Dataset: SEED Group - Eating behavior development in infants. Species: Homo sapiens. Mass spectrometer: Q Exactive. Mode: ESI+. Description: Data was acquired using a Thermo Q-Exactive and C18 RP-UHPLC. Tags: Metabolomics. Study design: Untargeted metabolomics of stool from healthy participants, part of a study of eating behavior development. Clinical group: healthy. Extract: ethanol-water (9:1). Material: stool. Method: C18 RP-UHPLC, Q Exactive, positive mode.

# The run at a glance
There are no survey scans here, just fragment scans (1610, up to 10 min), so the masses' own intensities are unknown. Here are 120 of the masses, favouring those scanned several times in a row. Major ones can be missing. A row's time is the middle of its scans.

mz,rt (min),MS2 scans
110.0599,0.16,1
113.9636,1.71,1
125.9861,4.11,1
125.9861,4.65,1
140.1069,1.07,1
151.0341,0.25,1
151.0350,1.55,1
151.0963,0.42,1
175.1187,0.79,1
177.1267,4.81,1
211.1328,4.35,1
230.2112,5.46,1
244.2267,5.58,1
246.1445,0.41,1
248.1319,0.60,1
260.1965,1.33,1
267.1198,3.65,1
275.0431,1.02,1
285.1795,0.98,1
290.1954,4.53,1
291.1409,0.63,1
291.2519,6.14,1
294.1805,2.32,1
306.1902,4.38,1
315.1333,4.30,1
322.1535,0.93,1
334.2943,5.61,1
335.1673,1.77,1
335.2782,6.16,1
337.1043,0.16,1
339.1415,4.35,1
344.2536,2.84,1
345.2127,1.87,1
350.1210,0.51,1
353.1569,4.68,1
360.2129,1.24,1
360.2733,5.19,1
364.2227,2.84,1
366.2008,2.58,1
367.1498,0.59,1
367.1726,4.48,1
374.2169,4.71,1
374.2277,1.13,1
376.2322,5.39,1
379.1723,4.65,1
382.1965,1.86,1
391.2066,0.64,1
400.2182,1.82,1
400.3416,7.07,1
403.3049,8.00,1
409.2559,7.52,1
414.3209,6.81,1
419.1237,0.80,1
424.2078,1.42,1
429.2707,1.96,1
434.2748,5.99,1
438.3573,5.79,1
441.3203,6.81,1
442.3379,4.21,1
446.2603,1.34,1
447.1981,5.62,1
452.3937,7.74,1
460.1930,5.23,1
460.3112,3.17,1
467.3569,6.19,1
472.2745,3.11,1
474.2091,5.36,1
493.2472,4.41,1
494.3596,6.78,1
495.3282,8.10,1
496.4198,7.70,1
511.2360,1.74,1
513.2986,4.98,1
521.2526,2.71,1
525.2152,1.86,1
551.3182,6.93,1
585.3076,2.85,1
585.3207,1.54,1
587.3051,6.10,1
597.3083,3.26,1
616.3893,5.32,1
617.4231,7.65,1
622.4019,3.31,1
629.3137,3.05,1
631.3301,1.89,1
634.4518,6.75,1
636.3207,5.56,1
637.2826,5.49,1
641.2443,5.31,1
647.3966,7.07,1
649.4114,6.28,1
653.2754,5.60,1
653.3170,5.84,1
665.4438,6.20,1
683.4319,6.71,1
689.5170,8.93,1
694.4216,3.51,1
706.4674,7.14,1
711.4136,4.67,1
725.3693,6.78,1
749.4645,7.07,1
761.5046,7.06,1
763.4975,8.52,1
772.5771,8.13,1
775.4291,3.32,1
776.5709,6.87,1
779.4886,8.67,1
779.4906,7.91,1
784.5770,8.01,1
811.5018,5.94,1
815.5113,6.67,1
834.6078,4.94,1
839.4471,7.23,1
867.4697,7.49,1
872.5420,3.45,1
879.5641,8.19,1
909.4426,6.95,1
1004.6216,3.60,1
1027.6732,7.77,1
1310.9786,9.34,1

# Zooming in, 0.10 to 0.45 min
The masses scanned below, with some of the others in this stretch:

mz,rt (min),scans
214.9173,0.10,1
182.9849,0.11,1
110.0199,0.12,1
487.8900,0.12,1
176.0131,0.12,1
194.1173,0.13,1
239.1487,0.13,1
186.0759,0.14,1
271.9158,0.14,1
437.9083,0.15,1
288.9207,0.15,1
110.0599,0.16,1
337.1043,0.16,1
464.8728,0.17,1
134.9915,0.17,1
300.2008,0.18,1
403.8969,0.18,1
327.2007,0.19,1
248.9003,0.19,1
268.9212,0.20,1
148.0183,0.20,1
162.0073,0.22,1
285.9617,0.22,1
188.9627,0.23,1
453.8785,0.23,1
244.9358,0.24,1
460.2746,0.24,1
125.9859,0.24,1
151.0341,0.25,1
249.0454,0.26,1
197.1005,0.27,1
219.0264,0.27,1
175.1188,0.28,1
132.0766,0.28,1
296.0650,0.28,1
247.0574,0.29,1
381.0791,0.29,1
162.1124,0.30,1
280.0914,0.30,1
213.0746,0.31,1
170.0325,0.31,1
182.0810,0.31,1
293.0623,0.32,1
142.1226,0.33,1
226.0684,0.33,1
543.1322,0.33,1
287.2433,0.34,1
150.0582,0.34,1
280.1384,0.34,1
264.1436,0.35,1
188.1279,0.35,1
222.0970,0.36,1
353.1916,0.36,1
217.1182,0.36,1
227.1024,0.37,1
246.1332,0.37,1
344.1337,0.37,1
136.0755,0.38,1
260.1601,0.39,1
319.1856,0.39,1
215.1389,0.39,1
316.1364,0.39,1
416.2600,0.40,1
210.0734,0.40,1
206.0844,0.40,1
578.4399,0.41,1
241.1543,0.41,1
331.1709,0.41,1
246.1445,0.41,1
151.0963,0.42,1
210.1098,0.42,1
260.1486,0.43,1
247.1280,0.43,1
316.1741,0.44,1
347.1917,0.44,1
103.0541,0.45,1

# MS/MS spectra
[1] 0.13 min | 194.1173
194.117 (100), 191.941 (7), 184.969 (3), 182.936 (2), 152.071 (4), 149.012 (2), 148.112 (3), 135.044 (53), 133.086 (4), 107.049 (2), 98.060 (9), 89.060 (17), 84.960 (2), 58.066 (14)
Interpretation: Ion formula C11H16NO2+; adduct and structure open. (p = 0.99).
Ranked candidates for C11H16NO2 [M]+:
- 0.06 C[N+](C)(C)CC(=O)c1ccc(O)cc1 (in silico)
- 0.04 (4-carboxyphenyl)methyl-trimethylazanium, C[N+](C)(C)Cc1ccc(C(=O)O)cc1
- 0.90 not listed
Peak assignments:
- 58.066 C3H8N+
- 98.060 C5H8NO+ (loss of C6H8O)
- 107.049 C7H7O+ (loss of C4H9NO)
- 135.044 C8H7O2+ (loss of C3H9N)
- 148.112 C10H14N+ (loss of CH2O2)
- 152.071 C8H10NO2+ (loss of C3H6)
- 194.117 precursor

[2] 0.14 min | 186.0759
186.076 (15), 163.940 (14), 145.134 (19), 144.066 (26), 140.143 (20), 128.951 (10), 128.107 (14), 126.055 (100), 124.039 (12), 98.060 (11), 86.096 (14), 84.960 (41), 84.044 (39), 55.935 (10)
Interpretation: Ion formula C8H12NO4+; adduct and structure open. (p = 1.00).
Ranked candidates for C8H13NO5 [M+H-H2O]+:
- 0.17 CC(=O)NC1C2OCC(O2)C(O)C1O
- 0.83 not listed
Peak assignments:
- 84.044 C4H6NO+
- 86.096 C5H12N+ (loss of C3O4)
- 98.060 C5H8NO+ (loss of C3H4O3)
- 124.039 C6H6NO2+ (loss of C2H6O2)
- 126.055 C6H8NO2+ (loss of C2H4O2)
- 144.066 C6H10NO3+ (loss of C2H2O)
- 186.076 precursor

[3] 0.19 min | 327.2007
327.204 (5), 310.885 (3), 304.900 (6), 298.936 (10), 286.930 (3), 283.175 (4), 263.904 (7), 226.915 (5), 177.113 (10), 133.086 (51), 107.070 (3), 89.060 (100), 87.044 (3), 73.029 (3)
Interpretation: Best structure, with high confidence: heptaethylene glycol, OCCOCCOCCOCCOCCOCCOCCO (C14H30O8, [M+H]+). (p = 0.96).
Ranked candidates for C14H30O8 [M+H]+:
- 0.96 heptaethylene glycol, OCCOCCOCCOCCOCCOCCOCCO
- 0.04 not listed
Peak assignments:
- 89.060 C4H9O2+
- 177.113 C8H17O4+
- 283.175 C12H27O7+ (loss of C2H4O)
- 327.204 precursor

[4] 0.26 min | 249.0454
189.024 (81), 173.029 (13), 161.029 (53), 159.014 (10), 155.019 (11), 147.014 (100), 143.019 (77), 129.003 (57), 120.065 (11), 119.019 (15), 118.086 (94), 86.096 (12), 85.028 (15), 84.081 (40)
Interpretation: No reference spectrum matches. Formula candidates: C9H14ClN2O2S+, score 0.29; C8H14N2O3PS+, score 0.08. Neutral losses: C2H4O2 to 189.024.

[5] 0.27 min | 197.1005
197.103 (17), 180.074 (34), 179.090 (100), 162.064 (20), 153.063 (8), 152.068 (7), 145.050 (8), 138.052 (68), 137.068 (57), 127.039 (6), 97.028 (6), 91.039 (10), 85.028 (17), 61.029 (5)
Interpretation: C6H14N4O2, seen as [M+Na]+. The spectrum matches Arginine, N=C(N)NCCCC(N)C(=O)O (MSI level 2). Isomers are not excluded.
Peak assignments:
- 137.068 C5H10N2NaO+ (loss of CH4N2O)
- 138.052 C5H9NNaO2+ (loss of CH5N3)
- 179.090 C6H12N4NaO+ (loss of H2O)
- 180.074 C6H11N3NaO2+ (loss of NH3)
- 197.103 precursor

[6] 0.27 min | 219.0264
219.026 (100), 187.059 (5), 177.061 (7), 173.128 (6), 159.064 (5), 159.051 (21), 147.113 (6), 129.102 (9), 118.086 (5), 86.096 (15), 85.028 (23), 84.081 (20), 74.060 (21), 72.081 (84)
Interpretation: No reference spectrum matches. Formula: undetermined. Small ions: 85.028 C4H5O2+, 74.060 C3H8NO+.

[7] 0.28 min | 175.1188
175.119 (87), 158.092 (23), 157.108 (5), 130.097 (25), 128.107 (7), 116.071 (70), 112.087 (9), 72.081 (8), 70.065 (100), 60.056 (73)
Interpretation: Elutes with scan 5, and the two masses fit one molecule, C6H14N4O2, as [M+Na]+ there and [M+H]+ here. Arginine, C6H14N4O2, [M+H]+, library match (level 2). SMILES N=C(N)NCCCC(N)C(=O)O Isomers are not excluded.
Peak assignments:
- 70.065 C4H8N+
- 72.081 C4H10N+
- 112.087 C5H10N3+ (loss of CH5NO2)
- 116.071 C5H10NO2+ (loss of CH5N3)
- 130.097 C5H12N3O+ (loss of CH3NO)
- 157.108 C6H13N4O+ (loss of H2O)
- 158.092 C6H12N3O2+ (loss of NH3)
- 175.119 precursor

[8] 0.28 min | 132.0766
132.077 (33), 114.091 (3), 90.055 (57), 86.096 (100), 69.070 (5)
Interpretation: Ion formula C4H10N3O2+; adduct and structure open. Some main peaks are unassigned, so the spectrum may be mixed.

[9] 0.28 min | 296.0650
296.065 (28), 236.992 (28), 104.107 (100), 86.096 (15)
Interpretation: [M+K]+ of C8H20NO6P, probably Glycero-3-phosphocholine, C[N+](C)(C)CCOP(=O)([O-])OCC(O)CO. (p = 0.87).
Ranked candidates for C8H20NO6P [M+K]+:
- 0.87 Glycero-3-phosphocholine, C[N+](C)(C)CCOP(=O)([O-])OCC(O)CO
- 0.13 not listed
Peak assignments:
- 86.096 C5H12N+
- 104.107 C5H14NO+ choline
- 236.992 C5H11KO6P+ (loss of C3H9N)
- 296.065 precursor

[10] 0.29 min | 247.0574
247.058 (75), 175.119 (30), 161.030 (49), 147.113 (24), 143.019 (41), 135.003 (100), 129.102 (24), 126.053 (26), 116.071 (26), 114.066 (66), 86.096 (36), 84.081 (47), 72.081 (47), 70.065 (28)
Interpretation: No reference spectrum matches. Formula: undetermined. Small ions: 116.071 C5H10NO2+, 114.066 C4H8N3O+, 86.096 C5H12N+, 84.081 C5H10N+, 72.081 C4H10N+, 70.065 C4H8N+. Often a marker: 86.096 (leucine or isoleucine immonium), 84.081 (lysine or pipecolate immonium), 70.065 (proline immonium); isomers are possible.

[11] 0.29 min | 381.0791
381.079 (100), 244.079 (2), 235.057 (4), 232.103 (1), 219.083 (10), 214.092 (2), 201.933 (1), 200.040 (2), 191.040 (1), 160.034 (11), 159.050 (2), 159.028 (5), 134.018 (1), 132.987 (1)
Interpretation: Best ion formula, uncertain: C15H18NaO10+. Another ion of the same compound would help confirm this.

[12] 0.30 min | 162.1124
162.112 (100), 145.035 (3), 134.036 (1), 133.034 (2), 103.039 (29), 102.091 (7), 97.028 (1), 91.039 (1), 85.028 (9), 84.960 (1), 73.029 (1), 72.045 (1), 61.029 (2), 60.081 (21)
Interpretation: Ion formula C7H16NO3+; adduct and structure open. (p = 1.00).
Peak assignments:
- 60.081 C3H10N+
- 61.029 C2H5O2+
- 85.028 C4H5O2+
- 102.091 C5H12NO+ (loss of C2H4O2)
- 103.039 C4H7O3+ (loss of C3H9N)
- 162.112 precursor

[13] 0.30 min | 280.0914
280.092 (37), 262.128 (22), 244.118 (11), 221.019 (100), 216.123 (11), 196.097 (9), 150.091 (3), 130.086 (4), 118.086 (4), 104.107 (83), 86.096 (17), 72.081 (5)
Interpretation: Appears at about the same time as scan 9, and the two masses fit one molecule, C8H20NO6P, as [M+K]+ there and [M+Na]+ here. [M+Na]+ of C8H20NO6P; best candidate, uncertain: Glycero-3-phosphocholine, C[N+](C)(C)CCOP(=O)([O-])OCC(O)CO. (p = 0.66). Class: Glycerophospholipids.
Ranked candidates for C8H20NO6P [M+Na]+:
- 0.66 Glycero-3-phosphocholine, C[N+](C)(C)CCOP(=O)([O-])OCC(O)CO
- 0.08 beta-glycerylphosphocholine, C[N+](C)(C)CCOP(=O)([O-])OC(CO)CO
- 0.26 not listed
Peak assignments:
- 72.081 C4H10N+
- 86.096 C5H12N+
- 104.107 C5H14NO+
- 118.086 C5H12NO2+
- 221.019 C5H11NaO6P+ (loss of C3H9N)
- 280.092 precursor

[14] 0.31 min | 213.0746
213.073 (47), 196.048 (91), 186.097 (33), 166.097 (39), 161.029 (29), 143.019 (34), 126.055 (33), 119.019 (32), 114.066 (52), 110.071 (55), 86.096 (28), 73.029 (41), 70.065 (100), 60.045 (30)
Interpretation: Appears at about the same time as scan 5, and the two masses fit one molecule, C6H14N4O2, as [M+Na]+ there and [M+K]+ here. [M+K]+ of C6H14N4O2, probably Arginine, NC(N)=NCCCC(N)C(=O)O. Another ion of the same compound would help confirm this. (p = 0.74).
Peak assignments:
- 60.045 C2H6NO+
- 70.065 C4H8N+
- 73.029 C3H5O2+
- 86.096 C5H12N+
- 110.071 C5H8N3+
- 114.066 C4H8N3O+ (loss of C2H6KNO)
- 196.048 C6H11KN3O2+ (loss of NH3)
- 213.073 precursor

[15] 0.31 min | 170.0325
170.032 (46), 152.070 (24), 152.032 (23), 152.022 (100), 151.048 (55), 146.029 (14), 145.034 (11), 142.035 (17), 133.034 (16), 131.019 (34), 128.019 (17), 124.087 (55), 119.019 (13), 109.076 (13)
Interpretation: Ion formula C4H9KN3O2+; adduct and structure open. Another ion of the same compound would help confirm this. Some main peaks are unassigned, so the spectrum may be mixed.

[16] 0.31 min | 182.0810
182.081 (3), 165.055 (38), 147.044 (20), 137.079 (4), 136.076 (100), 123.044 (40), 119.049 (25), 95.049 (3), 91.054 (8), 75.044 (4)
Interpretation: Level 2: Tyrosine | C9H11NO3 | [M+H]+ | NC(Cc1ccc(O)cc1)C(=O)O A positional isomer or stereoisomer could give the same spectrum.
Peak assignments:
- 91.054 C7H7+ (loss of C2H5NO3)
- 95.049 C6H7O+ (loss of C3H5NO2)
- 119.049 C8H7O+ (loss of CH5NO2)
- 123.044 C7H7O2+ (loss of C2H5NO)
- 136.076 C8H10NO+ (loss of CH2O2)
- 147.044 C9H7O2+ (loss of H2O + NH3)
- 165.055 C9H9O3+ (loss of NH3)
- 182.081 precursor

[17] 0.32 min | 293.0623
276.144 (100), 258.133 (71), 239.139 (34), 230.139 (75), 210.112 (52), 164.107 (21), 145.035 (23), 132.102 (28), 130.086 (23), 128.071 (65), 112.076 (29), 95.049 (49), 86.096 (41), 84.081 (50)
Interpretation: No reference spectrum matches. Formula: undetermined. Small ions: 95.049 C6H7O+, 86.096 C5H12N+, 84.081 C5H10N+. Often a marker: 86.096 (leucine or isoleucine immonium), 84.081 (lysine or pipecolate immonium); isomers are possible.

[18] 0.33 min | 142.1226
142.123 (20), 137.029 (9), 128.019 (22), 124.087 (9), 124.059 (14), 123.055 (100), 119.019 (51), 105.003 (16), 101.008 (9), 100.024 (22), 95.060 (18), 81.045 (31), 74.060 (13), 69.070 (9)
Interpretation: Ion formula C8H16NO+; adduct and structure open. A better scan would help confirm this. Some main peaks are unassigned, so the spectrum may be mixed.

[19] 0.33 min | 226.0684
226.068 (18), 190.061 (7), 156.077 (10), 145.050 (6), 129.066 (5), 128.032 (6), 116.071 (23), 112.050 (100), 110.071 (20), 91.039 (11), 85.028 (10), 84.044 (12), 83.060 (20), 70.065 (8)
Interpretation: Best ion formula, uncertain: C8H13NNaO5+. A better scan would help confirm this.

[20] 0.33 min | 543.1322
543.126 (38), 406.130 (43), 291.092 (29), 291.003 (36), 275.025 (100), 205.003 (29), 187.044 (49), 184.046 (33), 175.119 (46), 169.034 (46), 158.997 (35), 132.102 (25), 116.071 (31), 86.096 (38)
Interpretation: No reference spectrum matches. Formula: undetermined. Small ions: 132.102 C6H14NO2+, 116.071 C5H10NO2+, 86.096 C5H12N+. Often a marker: 86.096 (leucine or isoleucine immonium); isomers are possible.

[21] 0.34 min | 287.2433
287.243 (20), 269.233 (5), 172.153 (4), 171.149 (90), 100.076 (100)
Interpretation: [M+H]+ of C14H30N4O2, probably N1,N12-Diacetylspermine, CC(=O)NCCCNCCCCNCCCNC(C)=O. (p = 0.73).
Ranked candidates for C14H30N4O2 [M+H]+:
- 0.73 N1,N12-Diacetylspermine, CC(=O)NCCCNCCCCNCCCNC(C)=O
- 0.27 not listed
Peak assignments:
- 100.076 C5H10NO+
- 171.149 C9H19N2O+
- 269.233 C14H29N4O+ (loss of H2O)
- 287.243 precursor

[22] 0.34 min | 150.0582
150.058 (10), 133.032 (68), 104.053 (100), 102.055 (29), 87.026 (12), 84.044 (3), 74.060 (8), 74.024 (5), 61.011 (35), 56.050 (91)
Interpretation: C5H11NO2S, seen as [M+H]+. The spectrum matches Methionine, CSCCC(N)C(=O)O (MSI level 2). Isomers are not excluded.
Peak assignments:
- 56.050 C3H6N+ (loss of C2H6O2S)
- 61.011 C2H5S+ (loss of C3H7NO2)
- 74.024 C2H4NO2+ (loss of C3H8S)
- 74.060 C3H8NO+ (loss of C2H4OS)
- 84.044 C4H6NO+
- 87.026 C4H7S+ (loss of CH5NO2)
- 102.055 C4H8NO2+ (loss of CH4S)
- 104.053 C4H10NS+ (loss of CH2O2)
- 133.032 C5H9O2S+ (loss of NH3)
- 150.058 precursor

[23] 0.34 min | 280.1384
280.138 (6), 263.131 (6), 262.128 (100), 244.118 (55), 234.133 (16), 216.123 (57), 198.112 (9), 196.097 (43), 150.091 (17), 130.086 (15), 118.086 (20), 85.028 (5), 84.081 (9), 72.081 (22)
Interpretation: Level 3: related to the [M+H]+ ion of a known compound, CC(C)(C)C(N)C(=O)OCC(=O)C(O)C(O)C(O)CO, with -CH2 (-14.0157 Da). (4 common, 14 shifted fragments) Formula C11H21NO7, [M+H]+. Reads as one CH2 fewer (demethylated form or lower homolog). Treat the relationship as a lead only.
Peak assignments:
- 72.081 C4H10N+
- 84.081 C5H10N+
- 85.028 C4H5O2+
- 118.086 C5H12NO2+
- 130.086 C6H12NO2+
- 150.091 C9H12NO+
- 196.097 C10H14NO3+
- 198.112 C10H16NO3+
- 216.123 C10H18NO4+ (loss of CH2O2 + H2O)
- 234.133 C10H20NO5+ (loss of CH2O2)
- 244.118 C11H18NO5+ (loss of 2 H2O)
- 262.128 C11H20NO6+ (loss of H2O)
- 280.138 precursor

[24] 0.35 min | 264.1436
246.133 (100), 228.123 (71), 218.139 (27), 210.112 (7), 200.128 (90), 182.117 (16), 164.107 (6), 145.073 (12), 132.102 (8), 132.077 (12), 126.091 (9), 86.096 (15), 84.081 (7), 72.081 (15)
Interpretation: Ion C11H22NO6+, likely [M+H]+ of C11H21NO6; structure open. (p = 0.95).
Ranked candidates for C11H21NO6 [M+H]+:
- 0.19 CC(C)CC(NCC(=O)C(O)C(O)CO)C(=O)O
- 0.11 CC(C)CC(NCC1(O)OCC(O)C1O)C(=O)O (in silico)
- 0.04 CCC(C)C(NCC(=O)C(O)C(O)CO)C(=O)O
- 0.66 not listed
Peak assignments:
- 72.081 C4H10N+
- 84.081 C5H10N+
- 86.096 C5H12N+
- 126.091 C7H12NO+
- 132.102 C6H14NO2+
- 164.107 C10H14NO+
- 182.117 C10H16NO2+
- 200.128 C10H18NO3+ (loss of CH2O2 + H2O)
- 210.112 C11H16NO3+ (loss of 3 H2O)
- 218.139 C10H20NO4+ (loss of CH2O2)
- 228.123 C11H18NO4+ (loss of 2 H2O)
- 246.133 C11H20NO5+ (loss of H2O)

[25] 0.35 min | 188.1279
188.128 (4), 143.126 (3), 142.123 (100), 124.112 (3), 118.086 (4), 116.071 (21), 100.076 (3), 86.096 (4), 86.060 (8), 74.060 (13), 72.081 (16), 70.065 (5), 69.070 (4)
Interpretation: Ion formula C9H18NO3+; adduct and structure open. (p = 1.00). Class: Carboxylic acids and derivatives.
Peak assignments:
- 69.070 C5H9+
- 70.065 C4H8N+
- 72.081 C4H10N+
- 74.060 C3H8NO+
- 86.060 C4H8NO+
- 86.096 C5H12N+
- 116.071 C5H10NO2+ (loss of C4H8O)
- 142.123 C8H16NO+ (loss of CH2O2)
- 188.128 precursor

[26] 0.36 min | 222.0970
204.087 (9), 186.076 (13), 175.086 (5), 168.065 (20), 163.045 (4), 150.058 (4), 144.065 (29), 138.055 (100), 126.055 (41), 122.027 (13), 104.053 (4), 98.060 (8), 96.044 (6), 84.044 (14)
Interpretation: Ion C8H16NO6+, likely [M+H]+ of C8H15NO6; structure open. (p = 0.99).
Peak assignments:
- 84.044 C4H6NO+
- 96.044 C5H6NO+
- 98.060 C5H8NO+
- 126.055 C6H8NO2+
- 138.055 C7H8NO2+
- 144.065 C6H10NO3+ (loss of C2H6O3)
- 168.065 C8H10NO3+ (loss of 3 H2O)
- 186.076 C8H12NO4+ (loss of 2 H2O)
- 204.087 C8H14NO5+ (loss of H2O)

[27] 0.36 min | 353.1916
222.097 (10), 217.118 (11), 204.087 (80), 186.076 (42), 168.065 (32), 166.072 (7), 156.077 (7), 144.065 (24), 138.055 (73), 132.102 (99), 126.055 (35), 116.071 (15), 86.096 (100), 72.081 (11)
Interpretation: Best ion formula, uncertain: C14H29N2O8+. Another ion of the same compound would help confirm this. (p = 0.54).
Peak assignments:
- 72.081 C4H10N+
- 86.096 C5H12N+
- 116.071 C5H10NO2+
- 126.055 C6H8NO2+
- 132.102 C6H14NO2+
- 138.055 C7H8NO2+
- 144.065 C6H10NO3+
- 168.065 C8H10NO3+
- 186.076 C8H12NO4+
- 204.087 C8H14NO5+
- 217.118 C9H17N2O4+
- 222.097 C8H16NO6+

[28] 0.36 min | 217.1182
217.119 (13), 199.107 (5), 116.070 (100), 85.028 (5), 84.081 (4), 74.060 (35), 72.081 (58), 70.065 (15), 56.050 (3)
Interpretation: Ion C9H17N2O4+, likely [M+H]+ of C9H16N2O4; structure open. (p = 1.00). Class: Carboxylic acids and derivatives.
Peak assignments:
- 70.065 C4H8N+
- 72.081 C4H10N+
- 74.060 C3H8NO+
- 84.081 C5H10N+
- 85.028 C4H5O2+
- 116.070 C5H10NO2+
- 199.107 C9H15N2O3+ (loss of H2O)
- 217.119 precursor

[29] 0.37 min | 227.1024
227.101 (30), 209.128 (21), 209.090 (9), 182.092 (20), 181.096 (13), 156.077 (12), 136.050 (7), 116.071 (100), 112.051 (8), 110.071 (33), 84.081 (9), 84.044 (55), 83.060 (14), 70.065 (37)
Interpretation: Ion C10H15N2O4+, likely [M+H]+ of C10H14N2O4; structure open. (p = 0.71).
Ranked candidates for C10H14N2O4 [M+H]+:
- 0.21 PyroGlu-Pro, O=C1CCC(C(=O)N2CCCC2C(=O)O)N1
- 0.03 CC1=NC(C(=O)N2CCCC2C(=O)O)CO1
- 0.76 not listed
Peak assignments:
- 70.065 C4H8N+
- 83.060 C4H7N2+
- 84.044 C4H6NO+
- 84.081 C5H10N+
- 116.071 C5H10NO2+
- 181.096 C9H13N2O2+ (loss of CH2O2)
- 227.101 precursor

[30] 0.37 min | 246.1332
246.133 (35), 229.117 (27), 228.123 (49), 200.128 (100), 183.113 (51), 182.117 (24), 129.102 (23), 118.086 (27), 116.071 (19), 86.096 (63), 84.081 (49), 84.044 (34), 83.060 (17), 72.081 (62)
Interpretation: Appears at about the same time as scan 24, and the two masses fit one molecule, C11H21NO6, as [M+H]+ there and [M+H-H2O]+ here. So this ion is probably C11H20NO5+.
Peak assignments:
- 72.081 C4H10N+
- 84.044 C4H6NO+
- 84.081 C5H10N+
- 86.096 C5H12N+
- 116.071 C5H10NO2+
- 118.086 C5H12NO2+
- 182.117 C10H16NO2+ (loss of CH2O2 + H2O)
- 200.128 C10H18NO3+ (loss of CH2O2)
- 228.123 C11H18NO4+ (loss of H2O)
- 246.133 precursor

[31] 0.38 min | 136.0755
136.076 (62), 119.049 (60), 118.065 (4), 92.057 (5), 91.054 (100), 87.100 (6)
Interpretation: Ion formula C8H10NO+; adduct and structure open. (p = 1.00).
Peak assignments:
- 91.054 C7H7+ (loss of CH3NO)
- 118.065 C8H8N+ (loss of H2O)
- 119.049 C8H7O+ (loss of NH3)
- 136.076 precursor

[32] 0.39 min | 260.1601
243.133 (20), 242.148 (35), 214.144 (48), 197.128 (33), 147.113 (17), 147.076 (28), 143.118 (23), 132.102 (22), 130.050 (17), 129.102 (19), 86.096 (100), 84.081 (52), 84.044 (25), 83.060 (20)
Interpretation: Ion C11H22N3O4+, likely [M+H]+ of C11H21N3O4; structure open. (p = 0.97).
Peak assignments:
- 83.060 C4H7N2+
- 84.044 C4H6NO+
- 84.081 C5H10N+
- 86.096 C5H12N+
- 129.102 C6H13N2O+
- 130.050 C5H8NO3+
- 132.102 C6H14NO2+
- 143.118 C7H15N2O+
- 147.076 C5H11N2O3+
- 147.113 C6H15N2O2+
- 197.128 C10H17N2O2+ (loss of CH5NO2)
- 243.133 C11H19N2O4+ (loss of NH3)

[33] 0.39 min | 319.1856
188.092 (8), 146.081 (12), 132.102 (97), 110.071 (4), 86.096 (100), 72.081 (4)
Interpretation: Ion C14H27N2O6+, likely [M+H]+ of C14H26N2O6; structure open. (p = 0.99).
Peak assignments:
- 72.081 C4H10N+
- 86.096 C5H12N+
- 132.102 C6H14NO2+
- 146.081 C6H12NO3+
- 188.092 C8H14NO4+

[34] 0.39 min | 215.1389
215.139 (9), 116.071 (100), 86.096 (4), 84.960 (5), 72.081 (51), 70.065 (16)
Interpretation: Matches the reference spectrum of Valylproline. Formula C10H18N2O3, ion [M+H]+, structure CC(C)C(N)C(=O)N1CCCC1C(=O)O. Isomers are not excluded.
Peak assignments:
- 70.065 C4H8N+ pyrrolinium (proline/pyrrolidine immonium)
- 72.081 C4H10N+ valine immonium
- 86.096 C5H12N+
- 116.071 C5H10NO2+ (loss of C5H9NO)
- 215.139 precursor

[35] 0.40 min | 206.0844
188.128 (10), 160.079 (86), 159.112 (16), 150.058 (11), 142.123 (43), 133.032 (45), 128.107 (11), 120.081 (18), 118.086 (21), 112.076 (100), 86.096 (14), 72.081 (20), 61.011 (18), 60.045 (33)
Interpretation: Ion C8H16NO3S+, likely [M+H]+ of C8H15NO3S; structure open. (p = 0.96). Class: Carboxylic acids and derivatives.
Ranked candidates for C8H15NO3S [M+H]+:
- 0.19 N-propanoyl-methionine, CCC(=O)NC(CCSC)C(=O)O
- 0.81 not listed
Peak assignments:
- 60.045 C2H6NO+
- 61.011 C2H5S+
- 72.081 C4H10N+
- 86.096 C5H12N+
- 112.076 C6H10NO+ (loss of C2H6O2S)
- 118.086 C5H12NO2+ (loss of C3H4OS)
- 120.081 C8H10N+
- 128.107 C7H14NO+ (loss of CH2O2S)
- 133.032 C5H9O2S+ (loss of C3H7NO)
- 142.123 C8H16NO+ (loss of O2S)
- 150.058 C5H12NO2S+ (loss of C3H4O)
- 160.079 C7H14NOS+ (loss of CH2O2)

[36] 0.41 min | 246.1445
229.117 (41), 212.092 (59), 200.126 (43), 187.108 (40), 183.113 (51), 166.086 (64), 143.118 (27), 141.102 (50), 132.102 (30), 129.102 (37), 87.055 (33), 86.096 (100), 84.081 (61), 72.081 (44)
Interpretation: Ion C10H20N3O4+, likely [M+H]+ of C10H19N3O4; structure open. (p = 0.98). Class: Carboxylic acids and derivatives.
Peak assignments:
- 72.081 C4H10N+
- 84.081 C5H10N+
- 86.096 C5H12N+
- 87.055 C3H7N2O+
- 129.102 C6H13N2O+
- 132.102 C6H14NO2+
- 141.102 C7H13N2O+
- 143.118 C7H15N2O+
- 166.086 C9H12NO2+
- 183.113 C9H15N2O2+ (loss of CH5NO2)
- 187.108 C8H15N2O3+ (loss of C2H5NO)
- 229.117 C10H17N2O4+ (loss of NH3)

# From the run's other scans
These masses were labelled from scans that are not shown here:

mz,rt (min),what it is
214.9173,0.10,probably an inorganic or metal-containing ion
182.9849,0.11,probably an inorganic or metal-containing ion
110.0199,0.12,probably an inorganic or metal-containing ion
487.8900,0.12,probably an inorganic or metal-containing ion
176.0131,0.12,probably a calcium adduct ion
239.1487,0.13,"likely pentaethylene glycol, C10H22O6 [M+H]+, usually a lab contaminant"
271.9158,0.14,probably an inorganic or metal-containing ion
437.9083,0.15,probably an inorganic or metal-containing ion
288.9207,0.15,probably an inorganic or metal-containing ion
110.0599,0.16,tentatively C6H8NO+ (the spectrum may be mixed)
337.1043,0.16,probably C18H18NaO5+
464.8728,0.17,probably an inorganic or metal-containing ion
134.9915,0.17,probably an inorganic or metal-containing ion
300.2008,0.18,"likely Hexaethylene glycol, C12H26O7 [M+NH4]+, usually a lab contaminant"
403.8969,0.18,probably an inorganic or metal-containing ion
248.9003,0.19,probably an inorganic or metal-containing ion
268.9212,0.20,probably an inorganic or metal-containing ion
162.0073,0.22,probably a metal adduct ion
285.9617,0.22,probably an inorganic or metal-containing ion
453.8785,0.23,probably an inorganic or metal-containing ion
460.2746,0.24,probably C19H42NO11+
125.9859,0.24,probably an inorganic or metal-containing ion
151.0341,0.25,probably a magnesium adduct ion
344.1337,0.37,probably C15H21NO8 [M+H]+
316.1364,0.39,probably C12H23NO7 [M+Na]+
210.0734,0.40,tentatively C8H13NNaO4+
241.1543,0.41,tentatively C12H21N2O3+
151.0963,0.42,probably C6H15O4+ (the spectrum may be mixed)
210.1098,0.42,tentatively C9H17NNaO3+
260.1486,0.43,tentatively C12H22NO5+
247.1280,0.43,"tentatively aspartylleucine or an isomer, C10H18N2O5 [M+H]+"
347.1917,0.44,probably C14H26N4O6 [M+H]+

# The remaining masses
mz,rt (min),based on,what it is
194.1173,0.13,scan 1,C11H16NO2+
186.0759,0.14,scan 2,C8H12NO4+
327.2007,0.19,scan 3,"heptaethylene glycol, C14H30O8 [M+H]+, usually a lab contaminant"
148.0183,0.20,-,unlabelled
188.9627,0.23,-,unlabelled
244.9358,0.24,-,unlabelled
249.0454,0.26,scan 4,unlabelled
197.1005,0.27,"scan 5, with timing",probably [M+Na]+ of the molecule that gives 175.1188 (putatively Arginine)
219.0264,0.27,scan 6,unlabelled
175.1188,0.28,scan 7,"putatively Arginine, C6H14N4O2 [M+H]+"
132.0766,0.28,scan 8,probably C4H10N3O2+ (the spectrum may be mixed)
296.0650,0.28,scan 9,"likely Glycero-3-phosphocholine, C8H20NO6P [M+K]+"
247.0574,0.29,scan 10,unlabelled
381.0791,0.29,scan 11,tentatively C15H18NaO10+
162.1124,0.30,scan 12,C7H16NO3+
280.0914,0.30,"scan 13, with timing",probably [M+Na]+ of the molecule that gives 296.0650 (likely Glycero-3-phosphocholine)
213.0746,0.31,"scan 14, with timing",probably [M+K]+ of the molecule that gives 175.1188 (putatively Arginine)
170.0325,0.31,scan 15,probably C4H9KN3O2+ (the spectrum may be mixed)
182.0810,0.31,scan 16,"putatively Tyrosine, C9H11NO3 [M+H]+"
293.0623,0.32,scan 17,unlabelled
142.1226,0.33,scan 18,probably C8H16NO+ (the spectrum may be mixed)
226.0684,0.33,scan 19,tentatively C8H13NNaO5+
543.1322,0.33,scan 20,unlabelled
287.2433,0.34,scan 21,"likely N1,N12-Diacetylspermine, C14H30N4O2 [M+H]+"
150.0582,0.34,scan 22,"putatively Methionine, C5H11NO2S [M+H]+"
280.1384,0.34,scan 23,probably C11H21NO7 [M+H]+
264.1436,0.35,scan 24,probably C11H21NO6 [M+H]+
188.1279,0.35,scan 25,C9H18NO3+
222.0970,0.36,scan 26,probably C8H15NO6 [M+H]+
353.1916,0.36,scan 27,tentatively C14H29N2O8+
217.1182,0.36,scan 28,probably C9H16N2O4 [M+H]+
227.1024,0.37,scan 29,probably C10H14N2O4 [M+H]+
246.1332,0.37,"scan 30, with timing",probably [M+H-H2O]+ of the molecule that gives 264.1436 (C11H21NO6)
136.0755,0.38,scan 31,C8H10NO+
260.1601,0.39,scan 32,probably C11H21N3O4 [M+H]+
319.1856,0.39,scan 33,probably C14H26N2O6 [M+H]+
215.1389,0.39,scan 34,"putatively Valylproline, C10H18N2O3 [M+H]+"
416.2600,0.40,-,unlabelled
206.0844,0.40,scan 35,probably C8H15NO3S [M+H]+
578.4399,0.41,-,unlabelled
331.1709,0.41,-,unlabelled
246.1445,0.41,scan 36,probably C10H19N3O4 [M+H]+
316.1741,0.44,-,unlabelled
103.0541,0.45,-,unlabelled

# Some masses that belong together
- At 0.28 min, 3 masses probably come from one molecule, putatively Arginine (C6H14N4O2): 175.1188 [M+H]+, 197.1005 [M+Na]+ and 213.0746 [M+K]+.
- At 0.28 min, 2 masses probably come from one molecule, likely Glycero-3-phosphocholine (C8H20NO6P): 296.0650 [M+K]+ and 280.0914 [M+Na]+.
- At 0.35 min, 2 masses probably come from one molecule, C11H21NO6: 264.1436 [M+H]+ and 246.1332 [M+H-H2O]+.